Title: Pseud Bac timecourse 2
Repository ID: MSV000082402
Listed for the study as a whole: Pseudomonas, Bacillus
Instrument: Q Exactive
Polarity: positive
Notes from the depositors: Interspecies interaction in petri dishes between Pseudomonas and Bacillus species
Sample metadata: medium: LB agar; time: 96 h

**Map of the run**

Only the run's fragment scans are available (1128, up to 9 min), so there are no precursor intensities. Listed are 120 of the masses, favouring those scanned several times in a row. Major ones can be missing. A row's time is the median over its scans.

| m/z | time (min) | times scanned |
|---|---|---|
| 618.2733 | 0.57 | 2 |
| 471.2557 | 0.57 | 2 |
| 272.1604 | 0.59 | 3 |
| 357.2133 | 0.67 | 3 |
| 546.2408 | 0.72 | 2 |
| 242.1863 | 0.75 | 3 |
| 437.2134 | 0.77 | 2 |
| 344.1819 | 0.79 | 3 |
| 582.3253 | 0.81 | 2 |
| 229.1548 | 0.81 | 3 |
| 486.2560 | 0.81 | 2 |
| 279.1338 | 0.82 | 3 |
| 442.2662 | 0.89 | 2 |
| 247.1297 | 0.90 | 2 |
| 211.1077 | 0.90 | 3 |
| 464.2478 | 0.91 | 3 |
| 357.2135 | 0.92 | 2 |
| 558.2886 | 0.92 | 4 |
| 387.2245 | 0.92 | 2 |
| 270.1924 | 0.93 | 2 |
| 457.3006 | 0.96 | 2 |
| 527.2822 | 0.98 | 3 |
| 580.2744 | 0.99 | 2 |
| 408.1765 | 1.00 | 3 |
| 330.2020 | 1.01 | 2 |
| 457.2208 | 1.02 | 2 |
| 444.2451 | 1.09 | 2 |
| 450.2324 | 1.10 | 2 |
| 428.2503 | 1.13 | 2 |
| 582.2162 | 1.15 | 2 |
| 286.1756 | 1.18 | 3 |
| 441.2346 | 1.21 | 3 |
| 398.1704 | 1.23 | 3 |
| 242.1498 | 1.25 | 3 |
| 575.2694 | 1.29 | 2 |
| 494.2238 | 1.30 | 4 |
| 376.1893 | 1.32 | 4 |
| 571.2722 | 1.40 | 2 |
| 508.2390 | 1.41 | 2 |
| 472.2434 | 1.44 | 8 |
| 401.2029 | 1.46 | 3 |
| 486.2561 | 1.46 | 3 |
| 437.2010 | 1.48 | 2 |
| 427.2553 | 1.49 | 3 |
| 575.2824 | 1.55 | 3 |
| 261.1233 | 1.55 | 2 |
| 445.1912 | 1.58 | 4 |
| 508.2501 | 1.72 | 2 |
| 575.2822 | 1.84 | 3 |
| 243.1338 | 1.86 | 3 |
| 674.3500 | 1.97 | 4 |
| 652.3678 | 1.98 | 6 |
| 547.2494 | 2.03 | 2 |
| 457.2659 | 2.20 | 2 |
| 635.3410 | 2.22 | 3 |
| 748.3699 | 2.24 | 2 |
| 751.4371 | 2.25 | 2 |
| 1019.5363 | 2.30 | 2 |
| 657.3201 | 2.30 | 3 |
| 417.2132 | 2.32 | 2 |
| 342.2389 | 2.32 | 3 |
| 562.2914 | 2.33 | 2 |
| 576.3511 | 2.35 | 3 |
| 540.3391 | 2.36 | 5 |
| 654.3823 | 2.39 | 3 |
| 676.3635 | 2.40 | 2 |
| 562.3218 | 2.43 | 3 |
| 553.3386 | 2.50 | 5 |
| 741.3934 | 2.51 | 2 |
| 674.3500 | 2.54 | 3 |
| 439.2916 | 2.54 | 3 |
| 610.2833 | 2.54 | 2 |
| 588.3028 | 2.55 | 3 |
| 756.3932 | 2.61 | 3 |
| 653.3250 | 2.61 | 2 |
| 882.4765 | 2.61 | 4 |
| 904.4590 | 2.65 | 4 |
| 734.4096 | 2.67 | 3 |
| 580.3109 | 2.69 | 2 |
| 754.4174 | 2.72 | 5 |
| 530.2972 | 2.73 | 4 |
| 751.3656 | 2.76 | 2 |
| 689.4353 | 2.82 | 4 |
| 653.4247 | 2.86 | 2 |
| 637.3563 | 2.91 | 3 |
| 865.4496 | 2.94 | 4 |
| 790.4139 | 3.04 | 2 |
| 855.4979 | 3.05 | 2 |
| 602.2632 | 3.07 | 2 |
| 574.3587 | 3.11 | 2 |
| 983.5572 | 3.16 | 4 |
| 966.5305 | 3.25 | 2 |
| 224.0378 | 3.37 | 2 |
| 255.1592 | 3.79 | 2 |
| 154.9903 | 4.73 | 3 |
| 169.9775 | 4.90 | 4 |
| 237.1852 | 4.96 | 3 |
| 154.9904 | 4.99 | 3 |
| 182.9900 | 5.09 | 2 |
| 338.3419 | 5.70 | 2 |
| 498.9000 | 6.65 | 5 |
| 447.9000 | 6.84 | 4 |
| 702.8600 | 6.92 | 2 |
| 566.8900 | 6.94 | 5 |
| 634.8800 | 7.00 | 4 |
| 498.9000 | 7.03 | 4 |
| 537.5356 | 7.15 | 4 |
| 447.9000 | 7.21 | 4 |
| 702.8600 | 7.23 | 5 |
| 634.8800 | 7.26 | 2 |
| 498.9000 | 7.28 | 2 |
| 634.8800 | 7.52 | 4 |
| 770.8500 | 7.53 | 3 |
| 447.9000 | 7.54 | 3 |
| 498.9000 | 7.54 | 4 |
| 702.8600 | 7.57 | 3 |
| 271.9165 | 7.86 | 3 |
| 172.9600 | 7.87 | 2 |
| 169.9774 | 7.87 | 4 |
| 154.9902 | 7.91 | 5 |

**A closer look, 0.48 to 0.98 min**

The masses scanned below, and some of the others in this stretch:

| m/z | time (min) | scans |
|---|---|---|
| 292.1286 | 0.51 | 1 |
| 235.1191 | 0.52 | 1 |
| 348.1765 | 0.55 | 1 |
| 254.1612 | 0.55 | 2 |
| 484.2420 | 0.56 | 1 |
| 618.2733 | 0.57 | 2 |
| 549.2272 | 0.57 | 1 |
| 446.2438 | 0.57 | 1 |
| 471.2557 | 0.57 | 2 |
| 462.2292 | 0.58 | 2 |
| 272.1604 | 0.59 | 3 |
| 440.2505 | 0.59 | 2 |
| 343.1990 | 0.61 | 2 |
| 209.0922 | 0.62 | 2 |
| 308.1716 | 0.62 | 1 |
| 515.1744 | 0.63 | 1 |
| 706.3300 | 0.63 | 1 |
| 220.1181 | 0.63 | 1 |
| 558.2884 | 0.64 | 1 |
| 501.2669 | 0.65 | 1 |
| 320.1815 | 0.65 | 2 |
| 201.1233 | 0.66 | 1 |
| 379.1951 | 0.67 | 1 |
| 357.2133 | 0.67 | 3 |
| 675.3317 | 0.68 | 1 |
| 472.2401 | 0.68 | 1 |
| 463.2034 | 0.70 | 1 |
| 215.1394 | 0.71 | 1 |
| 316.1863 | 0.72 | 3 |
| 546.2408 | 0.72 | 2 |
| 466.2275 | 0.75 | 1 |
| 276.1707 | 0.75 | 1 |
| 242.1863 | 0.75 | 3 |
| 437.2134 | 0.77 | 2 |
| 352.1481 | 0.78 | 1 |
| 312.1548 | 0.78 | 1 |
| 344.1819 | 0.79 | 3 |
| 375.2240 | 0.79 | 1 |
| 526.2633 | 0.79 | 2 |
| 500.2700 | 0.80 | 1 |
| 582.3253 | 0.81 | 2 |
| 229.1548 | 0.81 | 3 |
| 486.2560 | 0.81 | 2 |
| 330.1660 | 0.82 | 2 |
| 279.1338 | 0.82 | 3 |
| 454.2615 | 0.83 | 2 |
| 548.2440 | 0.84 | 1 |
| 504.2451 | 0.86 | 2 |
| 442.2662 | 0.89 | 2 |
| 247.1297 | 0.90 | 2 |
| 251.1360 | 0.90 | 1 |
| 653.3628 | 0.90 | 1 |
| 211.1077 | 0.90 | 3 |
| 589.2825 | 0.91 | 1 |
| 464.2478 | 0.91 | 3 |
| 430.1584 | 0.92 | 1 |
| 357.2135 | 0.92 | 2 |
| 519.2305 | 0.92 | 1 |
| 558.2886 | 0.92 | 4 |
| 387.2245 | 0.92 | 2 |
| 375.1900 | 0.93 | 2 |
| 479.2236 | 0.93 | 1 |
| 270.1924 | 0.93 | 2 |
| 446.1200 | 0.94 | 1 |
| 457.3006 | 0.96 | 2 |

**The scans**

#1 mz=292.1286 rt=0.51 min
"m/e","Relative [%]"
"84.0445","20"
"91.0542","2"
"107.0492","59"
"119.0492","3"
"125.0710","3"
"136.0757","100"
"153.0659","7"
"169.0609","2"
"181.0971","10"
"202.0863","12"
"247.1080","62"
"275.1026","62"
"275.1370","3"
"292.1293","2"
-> The ion is C14H18N3O4+. (p = 1.00). Likely class: Carboxylic acids and derivatives.
Peak assignments:
292.1293 precursor
275.1026 C14H15N2O4+ loss of NH3
247.1080 C13H15N2O3+ loss of CH3NO
202.0863 C12H12NO2+ loss of C2H6N2O2
181.0971 C9H13N2O2+
153.0659 C7H9N2O2+
136.0757 C8H10NO+
107.0492 C7H7O+
84.0445 C4H6NO+
Possible structures for C14H17N3O4 [M+H]+ (probability):
0.12 NC(=O)CCC1NC(=O)C(Cc2ccc(O)cc2)NC1=O (in silico)
0.88 not listed

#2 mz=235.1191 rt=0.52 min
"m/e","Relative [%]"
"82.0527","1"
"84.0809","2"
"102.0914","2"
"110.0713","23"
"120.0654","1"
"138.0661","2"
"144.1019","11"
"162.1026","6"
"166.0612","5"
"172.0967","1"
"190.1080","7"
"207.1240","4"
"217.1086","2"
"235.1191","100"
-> The ion is C11H15N4O2+. (p = 0.99). Likely class: Carboxylic acids and derivatives.
Peak assignments:
235.1191 precursor
217.1086 C11H13N4O+ loss of H2O
207.1240 C10H15N4O+ loss of CO
166.0612 C7H8N3O2+ loss of C4H7N
162.1026 C9H12N3+ loss of C2H3NO2
138.0661 C6H8N3O+ loss of C5H7NO
110.0713 C5H8N3+
102.0914 C5H12NO+
84.0809 C5H10N+

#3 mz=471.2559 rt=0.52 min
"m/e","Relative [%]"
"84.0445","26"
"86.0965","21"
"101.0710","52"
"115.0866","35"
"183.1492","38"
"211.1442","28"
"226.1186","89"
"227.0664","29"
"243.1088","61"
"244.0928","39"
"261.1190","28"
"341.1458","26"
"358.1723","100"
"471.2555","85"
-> C20H35N6O7+; most likely C20H34N6O7 as [M+H]+. No structure assigned. (p = 0.96). Likely class: Polypeptides.
Peak assignments:
471.2555 precursor
358.1723 C14H24N5O6+
341.1458 C14H21N4O6+
261.1190 C9H17N4O5+
244.0928 C9H14N3O5+
243.1088 C9H15N4O4+
227.0664 C9H11N2O5+
226.1186 C10H16N3O3+
211.1442 C11H19N2O2+
183.1492 C10H19N2O+
115.0866 C5H11N2O+
101.0710 C4H9N2O+
86.0965 C5H12N+
84.0445 C4H6NO+

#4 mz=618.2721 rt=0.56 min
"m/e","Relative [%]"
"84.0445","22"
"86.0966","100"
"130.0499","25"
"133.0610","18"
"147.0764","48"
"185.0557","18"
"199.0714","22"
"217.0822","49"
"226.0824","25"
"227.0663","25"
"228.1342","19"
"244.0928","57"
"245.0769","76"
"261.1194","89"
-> C24H40N7O12+; most likely C24H39N7O12 as [M+H]+. No structure assigned. (p = 0.99). Likely class: Polypeptides.
Peak assignments:
261.1194 C9H17N4O5+
245.0769 C9H13N2O6+
244.0928 C9H14N3O5+
228.1342 C10H18N3O3+
227.0663 C9H11N2O5+
226.0824 C9H12N3O4+
217.0822 C8H13N2O5+
199.0714 C8H11N2O4+
185.0557 C7H9N2O4+
147.0764 C5H11N2O3+
133.0610 C4H9N2O3+
130.0499 C5H8NO3+
86.0966 C5H12N+
84.0445 C4H6NO+

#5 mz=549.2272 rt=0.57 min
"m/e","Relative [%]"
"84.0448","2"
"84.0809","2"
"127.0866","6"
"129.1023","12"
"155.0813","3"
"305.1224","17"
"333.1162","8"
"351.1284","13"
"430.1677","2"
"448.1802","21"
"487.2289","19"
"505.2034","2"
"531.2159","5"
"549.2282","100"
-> C22H34N6NaO9+; most likely C22H34N6O9 as [M+Na]+. No structure assigned. (p = 0.91). Likely class: Polypeptides. Another ion of the same compound would help confirm this.
Peak assignments:
549.2282 precursor
531.2159 C22H32N6NaO8+ loss of H2O
487.2289 C21H32N6NaO6+ loss of CH2O3
448.1802 C18H27N5NaO7+
351.1284 C13H20N4NaO6+
155.0813 C7H11N2O2+
129.1023 C6H13N2O+
127.0866 C6H11N2O+
84.0809 C5H10N+
84.0448 C4H6NO+

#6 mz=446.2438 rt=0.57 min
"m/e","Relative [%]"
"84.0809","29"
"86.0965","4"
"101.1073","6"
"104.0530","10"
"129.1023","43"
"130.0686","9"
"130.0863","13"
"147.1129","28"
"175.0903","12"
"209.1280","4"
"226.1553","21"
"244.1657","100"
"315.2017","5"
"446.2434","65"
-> C19H36N5O5S+; most likely C19H35N5O5S as [M+H]+. No structure assigned. (p = 0.96). Likely class: Polypeptides.
Peak assignments:
446.2434 precursor
315.2017 C14H27N4O4+
244.1657 C11H22N3O3+
226.1553 C11H20N3O2+
209.1280 C11H17N2O2+
175.0903 C7H15N2OS+
147.1129 C6H15N2O2+
130.0863 C6H12NO2+
130.0686 C6H12NS+
129.1023 C6H13N2O+
104.0530 C4H10NS+
101.1073 C5H13N2+
84.0809 C5H10N+
Possible structures for C19H35N5O5S [M+H]+ (probability):
0.23 CSCCC(N)C(=O)NC(C)C(=O)N1CCCC1C(=O)NC(CCCCN)C(=O)O (in silico)
0.77 not listed

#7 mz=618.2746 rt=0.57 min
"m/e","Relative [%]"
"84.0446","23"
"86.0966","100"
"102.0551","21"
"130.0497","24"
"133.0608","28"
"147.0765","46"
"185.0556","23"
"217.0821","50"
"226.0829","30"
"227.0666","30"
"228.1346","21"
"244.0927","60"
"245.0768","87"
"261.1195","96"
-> C24H40N7O12+; most likely C24H39N7O12 as [M+H]+. No structure assigned. (p = 0.99). Likely class: Polypeptides.
Peak assignments:
261.1195 C9H17N4O5+
245.0768 C9H13N2O6+
244.0927 C9H14N3O5+
228.1346 C10H18N3O3+
227.0666 C9H11N2O5+
217.0821 C8H13N2O5+
185.0556 C7H9N2O4+
147.0765 C5H11N2O3+
133.0608 C4H9N2O3+
130.0497 C5H8NO3+
102.0551 C4H8NO2+
86.0966 C5H12N+
84.0446 C4H6NO+

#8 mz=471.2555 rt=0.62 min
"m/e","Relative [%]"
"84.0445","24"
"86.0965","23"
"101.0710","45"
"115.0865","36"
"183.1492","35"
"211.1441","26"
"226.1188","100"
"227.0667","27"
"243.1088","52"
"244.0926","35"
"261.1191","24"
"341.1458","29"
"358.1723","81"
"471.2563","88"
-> C20H35N6O7+; most likely C20H34N6O7 as [M+H]+. No structure assigned. (p = 0.96). Likely class: Polypeptides.
Peak assignments:
471.2563 precursor
358.1723 C14H24N5O6+
341.1458 C14H21N4O6+
261.1191 C9H17N4O5+
244.0926 C9H14N3O5+
243.1088 C9H15N4O4+
226.1188 C10H16N3O3+
211.1441 C11H19N2O2+
183.1492 C10H19N2O+
115.0865 C5H11N2O+
101.0710 C4H9N2O+
86.0965 C5H12N+
84.0445 C4H6NO+

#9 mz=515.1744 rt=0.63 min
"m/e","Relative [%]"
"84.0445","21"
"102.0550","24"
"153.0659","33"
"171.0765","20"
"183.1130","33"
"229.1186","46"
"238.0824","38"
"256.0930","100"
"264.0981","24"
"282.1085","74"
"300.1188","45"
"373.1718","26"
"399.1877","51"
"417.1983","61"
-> C17H32N4O12P+; most likely C17H31N4O12P as [M+H]+. No structure assigned. (p = 0.98).
Peak assignments:
417.1983 C17H29N4O8+ loss of H3PO4
300.1188 C12H18N3O6+
282.1085 C12H16N3O5+
264.0981 C12H14N3O4+
256.0930 C10H14N3O5+
238.0824 C10H12N3O4+
229.1186 C10H17N2O4+
183.1130 C9H15N2O2+
171.0765 C7H11N2O3+
153.0659 C7H9N2O2+
102.0550 C4H8NO2+
84.0445 C4H6NO+

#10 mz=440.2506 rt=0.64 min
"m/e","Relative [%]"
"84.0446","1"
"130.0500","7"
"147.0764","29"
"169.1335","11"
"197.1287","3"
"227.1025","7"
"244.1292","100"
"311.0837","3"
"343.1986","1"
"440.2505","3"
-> C20H34N5O6+; most likely C20H33N5O6 as [M+H]+. No structure assigned. (p = 1.00). Likely class: Polypeptides.
Peak assignments:
440.2505 precursor
244.1292 C10H18N3O4+
227.1025 C10H15N2O4+
169.1335 C9H17N2O+
147.0764 C5H11N2O3+
130.0500 C5H8NO3+
Possible structures for C20H33N5O6 [M+H]+ (probability):
0.24 CC(C)C(NC(=O)C1CCCN1)C(=O)N1CCCC1C(=O)NC(CCC(N)=O)C(=O)O (in silico)
0.76 not listed

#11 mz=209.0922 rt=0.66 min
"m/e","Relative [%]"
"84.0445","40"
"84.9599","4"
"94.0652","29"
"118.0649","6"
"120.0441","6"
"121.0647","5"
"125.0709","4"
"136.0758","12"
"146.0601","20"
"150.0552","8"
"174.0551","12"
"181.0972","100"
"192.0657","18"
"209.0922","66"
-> The ion is C10H13N2O3+. (p = 1.00).
Peak assignments:
209.0922 precursor
192.0657 C10H10NO3+ loss of NH3
181.0972 C9H13N2O2+ loss of CO
174.0551 C10H8NO2+ loss of H2O + NH3
150.0552 C8H8NO2+ loss of C2H5NO
146.0601 C9H8NO+ loss of CH5NO2
136.0758 C8H10NO+ loss of C2H3NO2
121.0647 C8H9O+ loss of C2H4N2O2
120.0441 C7H6NO+ loss of C3H7NO2
118.0649 C8H8N+ loss of C2H5NO3
94.0652 C6H8N+
84.0445 C4H6NO+

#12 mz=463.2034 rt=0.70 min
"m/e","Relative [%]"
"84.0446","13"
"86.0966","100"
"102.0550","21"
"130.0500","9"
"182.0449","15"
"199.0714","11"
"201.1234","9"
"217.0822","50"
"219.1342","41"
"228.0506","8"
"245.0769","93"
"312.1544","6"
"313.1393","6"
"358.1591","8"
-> C18H31N4O10+; most likely C18H30N4O10 as [M+H]+. No structure assigned. (p = 1.00). Likely class: Polypeptides.
Peak assignments:
313.1393 C14H21N2O6+
312.1544 C14H22N3O5+
245.0769 C9H13N2O6+
228.0506 C9H10NO6+
219.1342 C9H19N2O4+
217.0822 C8H13N2O5+
201.1234 C9H17N2O3+
199.0714 C8H11N2O4+
182.0449 C8H8NO4+
130.0500 C5H8NO3+
102.0550 C4H8NO2+
86.0966 C5H12N+
84.0446 C4H6NO+
Possible structures for C18H30N4O10 [M+H]+ (probability):
0.06 CC(C)CC(NC(=O)C(CCC(=O)O)NC(=O)C(N)CC(=O)O)C(=O)NC(CO)C(=O)O (in silico)
0.04 CCC(C)C(NC(=O)C(CCC(=O)O)NC(=O)C(N)CC(=O)O)C(=O)NC(CO)C(=O)O (in silico)
0.90 not listed

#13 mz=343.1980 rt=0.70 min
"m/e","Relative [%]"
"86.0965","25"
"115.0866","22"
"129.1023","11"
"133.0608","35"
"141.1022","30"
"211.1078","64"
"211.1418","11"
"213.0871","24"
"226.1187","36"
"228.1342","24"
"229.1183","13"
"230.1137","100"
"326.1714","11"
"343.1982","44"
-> C15H27N4O5+; most likely C15H26N4O5 as [M+H]+. No structure assigned. (p = 0.74).
Peak assignments:
343.1982 precursor
326.1714 C15H24N3O5+ loss of NH3
230.1137 C9H16N3O4+
229.1183 C10H17N2O4+
228.1342 C10H18N3O3+
226.1187 C10H16N3O3+
213.0871 C9H13N2O4+
211.1078 C10H15N2O3+
141.1022 C7H13N2O+
133.0608 C4H9N2O3+
129.1023 C6H13N2O+
115.0866 C5H11N2O+
86.0965 C5H12N+

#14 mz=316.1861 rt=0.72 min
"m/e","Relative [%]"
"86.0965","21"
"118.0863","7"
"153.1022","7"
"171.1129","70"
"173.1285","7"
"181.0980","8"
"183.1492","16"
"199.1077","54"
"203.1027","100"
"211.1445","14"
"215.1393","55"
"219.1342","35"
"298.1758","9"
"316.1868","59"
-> C14H26N3O5+; most likely C14H25N3O5 as [M+H]+. No structure assigned. (p = 0.99). Likely class: Carboxylic acids and derivatives.
Peak assignments:
316.1868 precursor
298.1758 C14H24N3O4+ loss of H2O
219.1342 C9H19N2O4+ loss of C5H7NO
215.1393 C10H19N2O3+
211.1445 C11H19N2O2+
203.1027 C8H15N2O4+
199.1077 C9H15N2O3+
183.1492 C10H19N2O+
181.0980 C9H13N2O2+
173.1285 C8H17N2O2+
171.1129 C8H15N2O2+
153.1022 C8H13N2O+
118.0863 C5H12NO2+
86.0965 C5H12N+
Possible structures for C14H25N3O5 [M+H]+ (probability):
0.45 Pro-Thr-Val, CC(C)C(NC(=O)C(NC(=O)C1CCCN1)C(C)O)C(=O)O
0.55 not listed

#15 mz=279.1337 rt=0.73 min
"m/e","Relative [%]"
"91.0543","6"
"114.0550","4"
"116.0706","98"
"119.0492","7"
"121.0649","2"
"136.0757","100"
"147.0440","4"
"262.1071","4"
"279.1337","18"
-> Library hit: tyrosyl-proline; C14H18N2O4; [M+H]+; NC(Cc1ccc(O)cc1)C(=O)N1CCCC1C(=O)O. (Carboxylic acids and derivatives).
Peak assignments:
279.1337 precursor
262.1071 C14H16NO4+ loss of NH3
147.0440 C9H7O2+
136.0757 C8H10NO+ tyrosine immonium
121.0649 C8H9O+
119.0492 C8H7O+
116.0706 C5H10NO2+
114.0550 C5H8NO2+
91.0543 C7H7+ benzyl/tropylium

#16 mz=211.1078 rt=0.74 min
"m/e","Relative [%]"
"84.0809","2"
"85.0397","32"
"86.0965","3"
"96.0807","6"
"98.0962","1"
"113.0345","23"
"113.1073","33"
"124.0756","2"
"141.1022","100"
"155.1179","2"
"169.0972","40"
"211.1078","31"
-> The ion is C10H15N2O3+. (p = 0.94). Likely class: Carboxylic acids and derivatives.
Peak assignments:
211.1078 precursor
169.0972 C8H13N2O2+ loss of C2H2O
141.1022 C7H13N2O+ loss of C3H2O2
113.1073 C6H13N2+ loss of C4H2O3
113.0345 C4H5N2O2+ loss of C6H10O
96.0807 C6H10N+
85.0397 C3H5N2O+

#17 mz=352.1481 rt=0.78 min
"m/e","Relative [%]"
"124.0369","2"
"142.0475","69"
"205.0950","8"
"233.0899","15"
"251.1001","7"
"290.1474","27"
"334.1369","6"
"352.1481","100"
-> C14H23N3NaO6+; most likely C14H23N3O6 as [M+Na]+. No structure assigned. (p = 0.96).
Peak assignments:
352.1481 precursor
334.1369 C14H21N3NaO5+ loss of H2O
290.1474 C13H21N3NaO3+ loss of CH2O3
251.1001 C10H16N2NaO4+
233.0899 C10H14N2NaO3+
205.0950 C9H14N2NaO2+
142.0475 C4H9NNaO3+

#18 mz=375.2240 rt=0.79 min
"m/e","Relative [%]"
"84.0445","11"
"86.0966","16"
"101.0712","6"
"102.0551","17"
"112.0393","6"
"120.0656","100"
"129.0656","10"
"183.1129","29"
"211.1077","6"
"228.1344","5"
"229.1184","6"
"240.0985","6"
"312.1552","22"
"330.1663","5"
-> The ion is C16H31N4O6+. Another ion of the same compound would help confirm this. (p = 0.96).
Peak assignments:
330.1663 C14H24N3O6+ loss of C2H7N
312.1552 C14H22N3O5+
229.1184 C10H17N2O4+
228.1344 C10H18N3O3+
211.1077 C10H15N2O3+
183.1129 C9H15N2O2+
129.0656 C5H9N2O2+
120.0656 C4H10NO3+
112.0393 C5H6NO2+
102.0551 C4H8NO2+
101.0712 C4H9N2O+
86.0966 C5H12N+
84.0445 C4H6NO+

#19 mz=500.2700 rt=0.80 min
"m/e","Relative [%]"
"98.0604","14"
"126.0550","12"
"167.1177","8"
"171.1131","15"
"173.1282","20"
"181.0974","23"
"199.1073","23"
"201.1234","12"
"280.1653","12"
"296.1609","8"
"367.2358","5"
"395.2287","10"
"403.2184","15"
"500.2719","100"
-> C22H38N5O8+; most likely C22H37N5O8 as [M+H]+. No structure assigned. (p = 0.99). Likely class: Polypeptides.
Peak assignments:
500.2719 precursor
403.2184 C17H31N4O7+ loss of C5H7NO
395.2287 C19H31N4O5+
296.1609 C14H22N3O4+
280.1653 C14H22N3O3+
201.1234 C9H17N2O3+
199.1073 C9H15N2O3+
181.0974 C9H13N2O2+
173.1282 C8H17N2O2+
171.1131 C8H15N2O2+
167.1177 C9H15N2O+
126.0550 C6H8NO2+
98.0604 C5H8NO+
Possible structures for C22H37N5O8 [M+H]+ (probability):
0.16 CC(C)C(NC(=O)C(NC(=O)C1CCCN1C(=O)C1CCCN1)C(C)O)C(=O)NC(CO)C(=O)O (in silico)
0.84 not listed

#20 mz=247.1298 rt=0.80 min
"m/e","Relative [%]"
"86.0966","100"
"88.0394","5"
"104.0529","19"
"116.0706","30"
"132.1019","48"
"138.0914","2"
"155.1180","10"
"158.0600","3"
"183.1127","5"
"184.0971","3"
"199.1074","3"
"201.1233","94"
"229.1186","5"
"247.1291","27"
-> C10H19N2O5+; most likely C10H18N2O5 as [M+H]+. No structure assigned. (p = 0.95).
Peak assignments:
247.1291 precursor
229.1186 C10H17N2O4+ loss of H2O
201.1233 C9H17N2O3+ loss of CH2O2
183.1127 C9H15N2O2+ loss of CH2O2 + H2O
155.1180 C8H15N2O+ loss of C2H4O4
132.1019 C6H14NO2+
116.0706 C5H10NO2+
88.0394 C3H6NO2+
86.0966 C5H12N+
Possible structures for C10H18N2O5 [M+H]+ (probability):
0.43 beta-Aspartylleucine, CC(C)CC(NC(=O)CC(N)C(=O)O)C(=O)O
0.03 Asp-Ile, CCC(C)C(NC(=O)C(N)CC(=O)O)C(=O)O
0.54 not listed

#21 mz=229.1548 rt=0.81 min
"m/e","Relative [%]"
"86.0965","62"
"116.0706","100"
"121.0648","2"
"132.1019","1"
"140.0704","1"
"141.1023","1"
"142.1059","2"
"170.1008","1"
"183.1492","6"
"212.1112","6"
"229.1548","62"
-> The ion is C11H21N2O3+. (p = 1.00). Likely class: Carboxylic acids and derivatives.
Peak assignments:
229.1548 precursor
183.1492 C10H19N2O+ loss of CH2O2
116.0706 C5H10NO2+
86.0965 C5H12N+

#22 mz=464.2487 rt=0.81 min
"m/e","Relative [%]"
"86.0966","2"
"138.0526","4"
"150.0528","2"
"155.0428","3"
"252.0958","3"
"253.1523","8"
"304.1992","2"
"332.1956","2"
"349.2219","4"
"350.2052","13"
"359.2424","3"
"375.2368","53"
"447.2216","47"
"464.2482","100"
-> C20H35N5NaO6+; most likely C20H35N5O6 as [M+Na]+. No structure assigned. (p = 0.98).
Peak assignments:
464.2482 precursor
447.2216 C20H32N4NaO6+ loss of NH3
375.2368 C18H32N4NaO3+ loss of C2H3NO3
350.2052 C16H29N3NaO4+
349.2219 C16H30N4NaO3+
253.1523 C11H22N2NaO3+
252.0958 C9H15N3NaO4+
155.0428 C4H8N2NaO3+
138.0526 C5H9NNaO2+
86.0966 C5H12N+
Possible structures for C20H35N5O6 [M+Na]+ (probability):
0.13 CC(C)CC(N)C(=O)NC(C(=O)N1CCCC1C(=O)NC(CC(N)=O)C(=O)O)C(C)C (in silico)
0.03 CCC(C)C(N)C(=O)NC(C(=O)N1CCCC1C(=O)NC(CC(N)=O)C(=O)O)C(C)C (in silico)
0.84 not listed

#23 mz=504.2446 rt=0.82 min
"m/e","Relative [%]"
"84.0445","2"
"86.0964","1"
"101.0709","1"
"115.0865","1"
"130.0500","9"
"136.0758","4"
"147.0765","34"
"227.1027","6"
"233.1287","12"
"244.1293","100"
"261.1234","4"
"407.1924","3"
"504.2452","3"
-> The ion is C24H34N5O7+. (p = 1.00). Likely class: Polypeptides.
Peak assignments:
504.2452 precursor
244.1293 C10H18N3O4+
233.1287 C13H17N2O2+
227.1027 C10H15N2O4+
147.0765 C5H11N2O3+
136.0758 C8H10NO+
130.0500 C5H8NO3+

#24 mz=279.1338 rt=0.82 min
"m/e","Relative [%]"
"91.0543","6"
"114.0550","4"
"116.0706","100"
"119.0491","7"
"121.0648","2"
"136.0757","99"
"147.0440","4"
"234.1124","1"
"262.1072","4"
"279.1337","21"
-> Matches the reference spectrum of tyrosyl-proline. Formula C14H18N2O4, ion [M+H]+, structure NC(Cc1ccc(O)cc1)C(=O)N1CCCC1C(=O)O. Compound class: Carboxylic acids and derivatives.
Peak assignments:
279.1337 precursor
262.1072 C14H16NO4+ loss of NH3
234.1124 C13H16NO3+ loss of CH3NO
147.0440 C9H7O2+
136.0757 C8H10NO+ tyrosine immonium
121.0648 C8H9O+
119.0491 C8H7O+
116.0706 C5H10NO2+
114.0550 C5H8NO2+
91.0543 C7H7+ benzyl/tropylium

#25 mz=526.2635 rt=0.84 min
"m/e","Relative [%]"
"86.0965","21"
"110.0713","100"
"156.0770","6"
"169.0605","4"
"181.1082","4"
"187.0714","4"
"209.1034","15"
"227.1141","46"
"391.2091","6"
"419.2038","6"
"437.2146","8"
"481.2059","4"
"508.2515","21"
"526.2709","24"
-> C22H36N7O8+; most likely C22H35N7O8 as [M+H]+. No structure assigned. (p = 0.99). Likely class: Polypeptides.
Peak assignments:
508.2515 C22H34N7O7+ loss of H2O
481.2059 C20H29N6O8+ loss of C2H7N
437.2146 C19H29N6O6+ loss of C3H7NO2
419.2038 C19H27N6O5+
227.1141 C9H15N4O3+
209.1034 C9H13N4O2+
187.0714 C7H11N2O4+
156.0770 C6H10N3O2+
110.0713 C5H8N3+
86.0965 C5H12N+
Possible structures for C22H35N7O8 [M+H]+ (probability):
0.14 CCC(C)C(NC(=O)CNC(=O)C(N)CCC(=O)O)C(=O)NC(Cc1cnc[nH]1)C(=O)NC(C)C(=O)O (in silico)
0.08 CC(C)CC(NC(=O)CNC(=O)C(N)CCC(=O)O)C(=O)NC(Cc1cnc[nH]1)C(=O)NC(C)C(=O)O
0.78 not listed

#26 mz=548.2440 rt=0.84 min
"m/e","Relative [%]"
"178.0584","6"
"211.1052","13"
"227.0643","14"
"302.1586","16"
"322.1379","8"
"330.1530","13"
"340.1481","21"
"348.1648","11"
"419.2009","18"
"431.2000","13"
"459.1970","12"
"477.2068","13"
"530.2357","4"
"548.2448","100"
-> Elutes with scan 25, and together they fit one molecule, C22H35N7O8, as [M+H]+ there and [M+Na]+ here. That would make the ion C22H35N7NaO8+.
Peak assignments:
548.2448 precursor
530.2357 C22H33N7NaO7+ loss of H2O
477.2068 C19H30N6NaO7+ loss of C3H5NO
431.2000 C18H28N6NaO5+
419.2009 C17H28N6NaO5+
211.1052 C8H16N2NaO3+
178.0584 C6H9N3NaO2+

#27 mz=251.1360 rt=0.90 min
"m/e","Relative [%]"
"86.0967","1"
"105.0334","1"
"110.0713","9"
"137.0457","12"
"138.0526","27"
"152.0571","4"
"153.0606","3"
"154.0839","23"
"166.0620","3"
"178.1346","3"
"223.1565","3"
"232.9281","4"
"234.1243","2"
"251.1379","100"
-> C11H20N2NaO3+; most likely C11H20N2O3 as [M+Na]+. No structure assigned. (p = 0.91). Likely class: Carboxylic acids and derivatives. Another ion of the same compound would help confirm this.
Peak assignments:
251.1379 precursor
154.0839 C6H13NNaO2+ loss of C5H7NO
138.0526 C5H9NNaO2+
105.0334 C7H5O+
86.0967 C5H12N+

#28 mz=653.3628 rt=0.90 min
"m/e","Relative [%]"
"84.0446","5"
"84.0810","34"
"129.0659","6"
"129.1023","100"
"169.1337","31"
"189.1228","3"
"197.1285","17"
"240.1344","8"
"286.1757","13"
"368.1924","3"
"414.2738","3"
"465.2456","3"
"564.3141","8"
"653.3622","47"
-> C29H49N8O9+; most likely C29H48N8O9 as [M+H]+. No structure assigned. (p = 0.99). Likely class: Polypeptides.
Peak assignments:
653.3622 precursor
564.3141 C26H42N7O7+ loss of C3H7NO2
286.1757 C13H24N3O4+
240.1344 C11H18N3O3+
197.1285 C10H17N2O2+
169.1337 C9H17N2O+
129.1023 C6H13N2O+
129.0659 C5H9N2O2+
84.0810 C5H10N+
84.0446 C4H6NO+
Possible structures for C29H48N8O9 [M+H]+ (probability):
0.10 CC(NC(=O)C(NC(=O)C1CCCN1C(=O)C(CCCCN)NC(=O)C(CCC(N)=O)NC(=O)C1CCC(=O)N1)C(C)C)C(=O)O (in silico)
0.90 not listed

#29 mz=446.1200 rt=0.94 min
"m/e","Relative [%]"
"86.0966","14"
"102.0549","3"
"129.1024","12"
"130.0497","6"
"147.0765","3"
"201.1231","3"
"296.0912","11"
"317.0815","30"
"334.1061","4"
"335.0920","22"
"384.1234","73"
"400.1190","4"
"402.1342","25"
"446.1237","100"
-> Low-mass fragments fit 130.0497 C5H8NO3+, 129.1024 C6H13N2O+, 86.0966 C5H12N+. Commonly read as 86.0966 (leucine or isoleucine immonium), though other structures fit.

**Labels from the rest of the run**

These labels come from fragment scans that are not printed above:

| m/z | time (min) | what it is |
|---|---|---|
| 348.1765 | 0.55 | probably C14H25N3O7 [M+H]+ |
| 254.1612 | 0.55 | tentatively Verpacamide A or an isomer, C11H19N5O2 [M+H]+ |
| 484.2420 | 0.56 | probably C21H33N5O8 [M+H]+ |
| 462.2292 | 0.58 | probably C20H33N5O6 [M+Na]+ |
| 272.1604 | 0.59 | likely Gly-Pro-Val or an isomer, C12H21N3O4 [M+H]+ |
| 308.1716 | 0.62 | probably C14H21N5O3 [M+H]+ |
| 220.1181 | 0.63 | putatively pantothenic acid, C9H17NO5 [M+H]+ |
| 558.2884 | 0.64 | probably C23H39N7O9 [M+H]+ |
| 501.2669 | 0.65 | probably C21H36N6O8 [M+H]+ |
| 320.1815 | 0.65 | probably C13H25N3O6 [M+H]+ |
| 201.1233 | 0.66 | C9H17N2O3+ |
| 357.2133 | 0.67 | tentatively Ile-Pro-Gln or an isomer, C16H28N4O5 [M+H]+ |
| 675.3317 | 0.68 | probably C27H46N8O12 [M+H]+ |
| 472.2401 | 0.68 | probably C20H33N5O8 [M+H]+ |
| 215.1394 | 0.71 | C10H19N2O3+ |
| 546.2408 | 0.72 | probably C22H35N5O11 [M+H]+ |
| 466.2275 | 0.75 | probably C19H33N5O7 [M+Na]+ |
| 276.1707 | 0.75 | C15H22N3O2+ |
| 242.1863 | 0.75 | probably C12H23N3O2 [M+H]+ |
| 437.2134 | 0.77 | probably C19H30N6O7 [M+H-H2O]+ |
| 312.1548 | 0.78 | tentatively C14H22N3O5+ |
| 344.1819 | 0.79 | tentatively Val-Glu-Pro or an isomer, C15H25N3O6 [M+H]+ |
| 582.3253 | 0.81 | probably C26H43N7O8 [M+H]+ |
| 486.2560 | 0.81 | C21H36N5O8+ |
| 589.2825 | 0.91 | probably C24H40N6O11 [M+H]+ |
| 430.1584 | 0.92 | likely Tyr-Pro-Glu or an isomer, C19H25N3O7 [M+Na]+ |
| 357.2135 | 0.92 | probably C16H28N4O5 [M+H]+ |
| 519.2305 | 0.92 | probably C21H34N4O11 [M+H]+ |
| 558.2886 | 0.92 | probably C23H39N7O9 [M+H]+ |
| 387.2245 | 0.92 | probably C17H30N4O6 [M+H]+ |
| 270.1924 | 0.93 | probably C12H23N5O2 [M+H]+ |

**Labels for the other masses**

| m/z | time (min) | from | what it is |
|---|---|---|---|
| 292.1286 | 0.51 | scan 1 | C14H18N3O4+ |
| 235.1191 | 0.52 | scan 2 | C11H15N4O2+ |
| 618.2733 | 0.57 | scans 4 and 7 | probably C24H39N7O12 [M+H]+ |
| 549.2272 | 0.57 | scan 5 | probably C22H34N6O9 [M+Na]+ |
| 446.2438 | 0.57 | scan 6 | probably C19H35N5O5S [M+H]+ |
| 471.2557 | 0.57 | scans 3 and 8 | probably C20H34N6O7 [M+H]+ |
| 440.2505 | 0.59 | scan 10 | probably C20H33N5O6 [M+H]+ |
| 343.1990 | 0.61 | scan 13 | probably C15H26N4O5 [M+H]+ |
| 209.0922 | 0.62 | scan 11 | C10H13N2O3+ |
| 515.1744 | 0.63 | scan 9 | probably C17H31N4O12P [M+H]+ |
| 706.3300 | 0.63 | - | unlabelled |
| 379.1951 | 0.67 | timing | probably [M+Na]+ of the molecule that gives 357.2133 (tentatively Ile-Pro-Gln or an isomer) |
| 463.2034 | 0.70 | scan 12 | probably C18H30N4O10 [M+H]+ |
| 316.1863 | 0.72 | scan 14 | probably C14H25N3O5 [M+H]+ |
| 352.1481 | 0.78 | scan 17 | probably C14H23N3O6 [M+Na]+ |
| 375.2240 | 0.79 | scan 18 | probably C16H31N4O6+ |
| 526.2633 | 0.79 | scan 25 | probably C22H35N7O8 [M+H]+ |
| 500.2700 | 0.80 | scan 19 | probably C22H37N5O8 [M+H]+ |
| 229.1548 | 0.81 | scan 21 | C11H21N2O3+ |
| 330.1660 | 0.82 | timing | probably [M+H]+ of the molecule that gives 352.1481 (C14H23N3O6) |
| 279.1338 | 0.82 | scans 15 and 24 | putatively tyrosyl-proline, C14H18N2O4 [M+H]+ |
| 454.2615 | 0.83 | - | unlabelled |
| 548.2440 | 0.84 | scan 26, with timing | probably [M+Na]+ of the molecule that gives 526.2633 (C22H35N7O8) |
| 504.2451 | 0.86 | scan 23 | C24H34N5O7+ |
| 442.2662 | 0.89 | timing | probably [M+H]+ of the molecule that gives 464.2478 (C20H35N5O6) |
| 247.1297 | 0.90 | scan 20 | probably C10H18N2O5 [M+H]+ |
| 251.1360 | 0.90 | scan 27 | probably C11H20N2O3 [M+Na]+ |
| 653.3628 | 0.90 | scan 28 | probably C29H48N8O9 [M+H]+ |
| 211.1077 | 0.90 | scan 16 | C10H15N2O3+ |
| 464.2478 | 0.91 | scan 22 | probably C20H35N5O6 [M+Na]+ |
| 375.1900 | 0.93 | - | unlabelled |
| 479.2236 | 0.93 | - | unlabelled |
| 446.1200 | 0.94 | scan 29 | unlabelled |
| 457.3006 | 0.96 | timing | probably [2M+H]+ of the molecule that gives 251.1360 (C11H20N2O3) |

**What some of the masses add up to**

- At 0.67 min, 2 masses probably come from one molecule, tentatively Ile-Pro-Gln or an isomer (C16H28N4O5): 357.2133 [M+H]+ and 379.1951 [M+Na]+.
- At 0.78 min, 2 masses probably come from one molecule, C14H23N3O6: 352.1481 [M+Na]+ and 330.1660 [M+H]+.
- At 0.79 min, 2 masses probably come from one molecule, C22H35N7O8: 526.2633 [M+H]+ and 548.2440 [M+Na]+.
- At 0.90 min, 2 masses probably come from one molecule, C11H20N2O3: 251.1360 [M+Na]+ and 457.3006 [2M+H]+.
- At 0.91 min, 2 masses probably come from one molecule, C20H35N5O6: 464.2478 [M+Na]+ and 442.2662 [M+H]+.